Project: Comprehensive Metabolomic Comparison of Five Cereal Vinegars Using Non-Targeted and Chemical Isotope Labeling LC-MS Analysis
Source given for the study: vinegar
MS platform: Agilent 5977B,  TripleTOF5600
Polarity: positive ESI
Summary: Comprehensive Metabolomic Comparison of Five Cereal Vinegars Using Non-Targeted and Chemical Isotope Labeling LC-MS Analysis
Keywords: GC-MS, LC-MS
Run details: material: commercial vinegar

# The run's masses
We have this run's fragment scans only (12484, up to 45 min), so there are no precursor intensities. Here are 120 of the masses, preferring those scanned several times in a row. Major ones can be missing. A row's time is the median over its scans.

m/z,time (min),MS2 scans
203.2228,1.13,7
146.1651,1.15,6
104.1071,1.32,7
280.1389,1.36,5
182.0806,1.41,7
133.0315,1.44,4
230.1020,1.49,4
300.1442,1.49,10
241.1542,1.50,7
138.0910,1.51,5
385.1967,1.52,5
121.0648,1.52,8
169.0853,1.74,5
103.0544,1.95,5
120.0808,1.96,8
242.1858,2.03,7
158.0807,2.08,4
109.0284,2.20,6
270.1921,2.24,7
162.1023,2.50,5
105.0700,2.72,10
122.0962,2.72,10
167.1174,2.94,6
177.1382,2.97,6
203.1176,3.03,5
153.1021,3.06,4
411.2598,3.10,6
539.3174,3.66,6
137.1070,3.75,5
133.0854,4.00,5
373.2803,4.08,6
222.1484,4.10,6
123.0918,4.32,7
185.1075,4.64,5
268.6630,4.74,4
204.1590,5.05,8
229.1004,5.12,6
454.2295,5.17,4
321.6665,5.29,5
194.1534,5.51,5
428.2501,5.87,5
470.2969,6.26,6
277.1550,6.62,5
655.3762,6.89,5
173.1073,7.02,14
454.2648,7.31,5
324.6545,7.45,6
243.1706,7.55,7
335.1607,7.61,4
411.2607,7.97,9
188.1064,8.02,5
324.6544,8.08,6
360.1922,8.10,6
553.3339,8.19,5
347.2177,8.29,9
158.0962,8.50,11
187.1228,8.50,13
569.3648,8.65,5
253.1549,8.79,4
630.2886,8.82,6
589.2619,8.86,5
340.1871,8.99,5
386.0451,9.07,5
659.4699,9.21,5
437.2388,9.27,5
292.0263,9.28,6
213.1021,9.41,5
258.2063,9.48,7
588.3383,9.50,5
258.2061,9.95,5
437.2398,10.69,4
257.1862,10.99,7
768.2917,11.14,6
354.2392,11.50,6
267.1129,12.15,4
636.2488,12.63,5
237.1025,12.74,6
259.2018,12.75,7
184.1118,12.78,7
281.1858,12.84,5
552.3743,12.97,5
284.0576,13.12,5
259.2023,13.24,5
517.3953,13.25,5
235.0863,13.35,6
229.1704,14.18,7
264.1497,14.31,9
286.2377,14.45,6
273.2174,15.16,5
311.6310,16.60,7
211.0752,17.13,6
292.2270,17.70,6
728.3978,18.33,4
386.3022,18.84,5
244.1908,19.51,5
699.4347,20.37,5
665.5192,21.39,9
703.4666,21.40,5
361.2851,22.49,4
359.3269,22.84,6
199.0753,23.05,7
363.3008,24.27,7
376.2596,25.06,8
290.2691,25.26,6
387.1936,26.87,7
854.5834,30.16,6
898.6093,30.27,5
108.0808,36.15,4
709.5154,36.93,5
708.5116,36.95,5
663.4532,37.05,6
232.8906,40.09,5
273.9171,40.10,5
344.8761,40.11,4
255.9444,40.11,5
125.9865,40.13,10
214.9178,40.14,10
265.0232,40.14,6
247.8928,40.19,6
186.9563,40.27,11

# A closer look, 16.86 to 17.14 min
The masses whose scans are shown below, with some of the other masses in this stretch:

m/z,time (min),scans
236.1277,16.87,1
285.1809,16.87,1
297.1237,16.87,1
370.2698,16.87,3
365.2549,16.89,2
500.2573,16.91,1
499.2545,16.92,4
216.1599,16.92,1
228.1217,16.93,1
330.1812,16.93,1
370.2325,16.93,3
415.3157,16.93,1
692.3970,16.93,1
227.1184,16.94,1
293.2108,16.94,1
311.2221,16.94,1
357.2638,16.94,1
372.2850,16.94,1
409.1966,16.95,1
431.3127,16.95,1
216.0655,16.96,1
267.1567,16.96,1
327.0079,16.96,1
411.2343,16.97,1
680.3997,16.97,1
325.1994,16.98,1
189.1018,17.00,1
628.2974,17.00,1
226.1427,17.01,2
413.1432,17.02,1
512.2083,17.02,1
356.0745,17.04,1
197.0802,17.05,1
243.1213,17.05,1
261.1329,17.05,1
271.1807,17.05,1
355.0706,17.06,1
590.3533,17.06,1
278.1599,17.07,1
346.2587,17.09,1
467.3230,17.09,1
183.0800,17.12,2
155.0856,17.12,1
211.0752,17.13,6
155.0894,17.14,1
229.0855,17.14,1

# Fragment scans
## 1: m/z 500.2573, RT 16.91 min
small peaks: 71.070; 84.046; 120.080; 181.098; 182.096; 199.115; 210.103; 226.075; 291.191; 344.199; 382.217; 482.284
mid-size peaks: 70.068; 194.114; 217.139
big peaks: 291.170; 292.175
C26H35N4O6+; most likely C26H34N4O6 as [M+H]+. No structure assigned. What was isolated is the M+1 isotope of that ion.

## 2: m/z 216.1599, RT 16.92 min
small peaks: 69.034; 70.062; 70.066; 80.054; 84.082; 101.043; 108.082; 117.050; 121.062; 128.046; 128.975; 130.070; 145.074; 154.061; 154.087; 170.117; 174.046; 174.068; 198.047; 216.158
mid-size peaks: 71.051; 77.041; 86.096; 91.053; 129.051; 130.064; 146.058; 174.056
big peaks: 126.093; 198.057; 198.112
C11H22NO3+; most likely C11H21NO3 as [M+H]+. No structure assigned. Much of the strong signal is not assigned to this ion.

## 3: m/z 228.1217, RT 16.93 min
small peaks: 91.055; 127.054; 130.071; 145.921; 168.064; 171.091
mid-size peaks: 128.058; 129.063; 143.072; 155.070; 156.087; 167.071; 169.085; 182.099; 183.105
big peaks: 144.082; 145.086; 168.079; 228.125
No confident formula. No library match.

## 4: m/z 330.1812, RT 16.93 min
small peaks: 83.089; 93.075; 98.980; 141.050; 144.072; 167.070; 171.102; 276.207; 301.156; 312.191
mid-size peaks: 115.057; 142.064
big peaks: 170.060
Tentative composition C18H24N3O3+.
Peak assignments:
301.156: C17H21N2O3+
170.060: C11H8NO+

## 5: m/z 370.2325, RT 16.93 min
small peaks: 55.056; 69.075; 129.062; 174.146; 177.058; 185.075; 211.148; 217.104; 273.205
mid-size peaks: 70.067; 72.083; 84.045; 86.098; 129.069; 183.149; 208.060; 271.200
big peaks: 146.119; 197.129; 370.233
Tentative composition C18H32N3O5+.

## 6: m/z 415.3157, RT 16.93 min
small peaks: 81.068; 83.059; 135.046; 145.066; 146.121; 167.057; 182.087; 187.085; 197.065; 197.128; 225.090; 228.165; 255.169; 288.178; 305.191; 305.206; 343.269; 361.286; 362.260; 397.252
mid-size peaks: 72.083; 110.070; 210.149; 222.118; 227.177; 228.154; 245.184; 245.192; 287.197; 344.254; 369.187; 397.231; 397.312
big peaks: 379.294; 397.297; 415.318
Losses from the precursor: 2 H2O to 379.294, 3 H2O to 361.286. No confident formula. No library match.

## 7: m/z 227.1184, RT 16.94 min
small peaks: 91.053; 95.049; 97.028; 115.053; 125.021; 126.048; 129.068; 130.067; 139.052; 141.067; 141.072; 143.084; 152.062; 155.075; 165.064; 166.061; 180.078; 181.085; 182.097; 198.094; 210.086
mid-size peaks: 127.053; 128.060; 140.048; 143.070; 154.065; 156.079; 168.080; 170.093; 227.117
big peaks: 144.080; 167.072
Tentative composition C14H15N2O+. Another ion of the same compound would help confirm this.

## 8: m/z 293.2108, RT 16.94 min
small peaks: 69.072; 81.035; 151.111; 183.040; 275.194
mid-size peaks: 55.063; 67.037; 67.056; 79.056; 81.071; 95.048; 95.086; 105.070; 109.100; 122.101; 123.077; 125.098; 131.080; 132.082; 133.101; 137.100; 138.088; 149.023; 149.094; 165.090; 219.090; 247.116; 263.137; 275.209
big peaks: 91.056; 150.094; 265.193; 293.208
Fragments with one fitting formula: 133.101 C10H13+, 105.070 C8H9+, 95.086 C7H11+, 81.071 C6H9+. No confident formula. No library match.

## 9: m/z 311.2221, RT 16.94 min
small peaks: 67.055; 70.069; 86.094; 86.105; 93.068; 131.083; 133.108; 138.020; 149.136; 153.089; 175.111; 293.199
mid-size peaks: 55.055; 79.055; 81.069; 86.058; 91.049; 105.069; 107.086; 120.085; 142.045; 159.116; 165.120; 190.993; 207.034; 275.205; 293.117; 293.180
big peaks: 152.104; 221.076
Tentative composition C18H31O4+. Much of the strong signal is not assigned to this ion.

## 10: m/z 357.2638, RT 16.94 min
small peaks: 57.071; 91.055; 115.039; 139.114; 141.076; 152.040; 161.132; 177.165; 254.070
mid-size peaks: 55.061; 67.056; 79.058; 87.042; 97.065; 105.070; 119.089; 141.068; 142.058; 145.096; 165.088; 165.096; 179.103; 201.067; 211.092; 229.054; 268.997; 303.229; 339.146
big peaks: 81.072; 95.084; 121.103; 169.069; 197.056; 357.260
Tentative composition C20H37O5+. Much of the strong signal is not assigned to this ion.

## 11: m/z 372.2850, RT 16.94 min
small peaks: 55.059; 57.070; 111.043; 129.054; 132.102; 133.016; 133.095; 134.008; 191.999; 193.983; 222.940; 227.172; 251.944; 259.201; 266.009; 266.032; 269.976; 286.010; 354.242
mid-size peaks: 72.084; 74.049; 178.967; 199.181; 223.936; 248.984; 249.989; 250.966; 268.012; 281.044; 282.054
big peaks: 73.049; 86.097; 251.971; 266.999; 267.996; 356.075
Tentative composition C19H38N3O4+. Much of the strong signal is not assigned to this ion.

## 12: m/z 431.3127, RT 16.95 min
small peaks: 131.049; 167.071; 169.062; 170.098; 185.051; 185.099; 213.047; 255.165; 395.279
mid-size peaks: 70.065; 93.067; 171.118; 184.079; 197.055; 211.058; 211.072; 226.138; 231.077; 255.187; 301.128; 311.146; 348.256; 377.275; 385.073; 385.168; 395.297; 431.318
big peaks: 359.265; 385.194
Fragments with one fitting formula: 171.118 C13H15+, 170.098 C12H12N+, 70.065 C4H8N+. No confident formula. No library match.

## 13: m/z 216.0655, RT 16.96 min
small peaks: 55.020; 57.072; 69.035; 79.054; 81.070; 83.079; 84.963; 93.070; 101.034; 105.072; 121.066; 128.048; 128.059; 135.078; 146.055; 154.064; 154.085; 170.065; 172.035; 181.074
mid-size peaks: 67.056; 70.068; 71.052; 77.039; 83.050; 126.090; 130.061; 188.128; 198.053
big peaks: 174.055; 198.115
Tentative composition C12H10NO3+. Much of the strong signal is not assigned to this ion.

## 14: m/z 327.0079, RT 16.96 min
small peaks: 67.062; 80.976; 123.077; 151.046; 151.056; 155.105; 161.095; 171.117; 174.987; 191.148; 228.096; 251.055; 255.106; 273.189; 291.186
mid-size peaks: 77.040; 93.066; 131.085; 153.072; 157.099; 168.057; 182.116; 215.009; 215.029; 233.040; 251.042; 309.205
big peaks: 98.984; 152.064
Fragments with one fitting formula: 77.040 C6H5+. No confident formula. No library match.

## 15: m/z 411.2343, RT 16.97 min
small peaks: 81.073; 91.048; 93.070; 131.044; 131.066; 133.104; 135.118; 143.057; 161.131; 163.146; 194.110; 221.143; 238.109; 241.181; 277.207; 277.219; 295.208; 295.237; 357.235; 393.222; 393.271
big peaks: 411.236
Losses from the precursor: H2O to 393.222. Fragments with one fitting formula: 135.118 C10H15+, 93.070 C7H9+. No confident formula. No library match.

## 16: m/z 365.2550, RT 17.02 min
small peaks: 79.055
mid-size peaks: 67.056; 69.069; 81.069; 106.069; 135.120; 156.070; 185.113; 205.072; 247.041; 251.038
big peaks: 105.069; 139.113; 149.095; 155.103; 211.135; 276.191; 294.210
Fragments with one fitting formula: 139.113 C9H15O+, 79.055 C6H7+, 69.069 C5H9+. No confident formula. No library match.

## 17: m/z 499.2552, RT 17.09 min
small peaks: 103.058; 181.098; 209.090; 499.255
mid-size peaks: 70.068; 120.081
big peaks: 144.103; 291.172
C26H35N4O6+; most likely C26H34N4O6 as [M+H]+. No structure assigned.
Chance of each structure for C26H34N4O6 [M+H]+:
CCOC(=O)C1CCCN1C(=O)C(Cc1ccccc1)NC(=O)C1CCCN1C(=O)C1CCC(=O)N1 (in silico): 13%
none of these: 87%
Peak assignments:
499.255: precursor
181.098: C9H13N2O2+
144.103: C7H14NO2+
120.081: C8H10N+

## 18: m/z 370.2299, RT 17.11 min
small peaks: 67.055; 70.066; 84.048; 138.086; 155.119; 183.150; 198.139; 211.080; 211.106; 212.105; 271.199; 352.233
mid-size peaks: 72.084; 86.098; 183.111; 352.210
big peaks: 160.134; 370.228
Fragments with one fitting formula: 160.134 C8H18NO2+, 155.119 C8H15N2O+, 86.098 C5H12N+, 70.066 C4H8N+, 67.055 C5H7+. No confident formula. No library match.

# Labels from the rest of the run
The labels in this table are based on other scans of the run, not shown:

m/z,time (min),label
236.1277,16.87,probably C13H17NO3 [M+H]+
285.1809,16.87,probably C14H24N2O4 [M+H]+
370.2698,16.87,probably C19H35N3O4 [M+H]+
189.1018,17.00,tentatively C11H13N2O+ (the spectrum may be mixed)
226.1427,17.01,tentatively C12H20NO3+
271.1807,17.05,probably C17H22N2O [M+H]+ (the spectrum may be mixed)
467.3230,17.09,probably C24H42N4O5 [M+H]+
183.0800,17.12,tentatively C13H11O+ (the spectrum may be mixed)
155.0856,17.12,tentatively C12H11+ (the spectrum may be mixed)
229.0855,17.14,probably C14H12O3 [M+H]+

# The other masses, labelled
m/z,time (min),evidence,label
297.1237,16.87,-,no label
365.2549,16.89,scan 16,no label
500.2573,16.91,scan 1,perhaps an isotope peak of C26H35N4O6+
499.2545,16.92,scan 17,probably C26H34N4O6 [M+H]+
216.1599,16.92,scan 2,probably C11H21NO3 [M+H]+ (the spectrum may be mixed)
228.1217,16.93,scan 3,no label
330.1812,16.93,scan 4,tentatively C18H24N3O3+
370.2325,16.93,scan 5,tentatively C18H32N3O5+
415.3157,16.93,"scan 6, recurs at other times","no label (perhaps background, or a peak's tail)"
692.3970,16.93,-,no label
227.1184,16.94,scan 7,tentatively C14H15N2O+
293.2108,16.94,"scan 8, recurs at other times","no label (perhaps background, or a peak's tail)"
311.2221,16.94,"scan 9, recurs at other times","tentatively C18H31O4+ (the spectrum may be mixed) (perhaps background, or a peak's tail)"
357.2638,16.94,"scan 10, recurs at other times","tentatively C20H37O5+ (the spectrum may be mixed) (perhaps background, or a peak's tail)"
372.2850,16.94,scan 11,tentatively C19H38N3O4+ (the spectrum may be mixed)
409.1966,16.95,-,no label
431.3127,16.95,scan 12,no label
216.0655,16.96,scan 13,tentatively C12H10NO3+ (the spectrum may be mixed)
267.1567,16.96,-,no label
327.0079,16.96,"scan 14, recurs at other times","no label (perhaps background, or a peak's tail)"
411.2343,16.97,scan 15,no label
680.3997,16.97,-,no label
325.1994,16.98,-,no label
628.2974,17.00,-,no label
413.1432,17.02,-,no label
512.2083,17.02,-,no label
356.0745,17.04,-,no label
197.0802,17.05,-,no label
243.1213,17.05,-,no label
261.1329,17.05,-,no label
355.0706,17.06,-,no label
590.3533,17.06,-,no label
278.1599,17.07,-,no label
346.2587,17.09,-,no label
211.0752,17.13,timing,probably [M+H-H2O]+ of the molecule that gives 229.0855 (C14H12O3)
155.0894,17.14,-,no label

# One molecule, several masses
- At 17.14 min, 2 masses probably come from one molecule, C14H12O3: 229.0855 [M+H]+ and 211.0752 [M+H-H2O]+.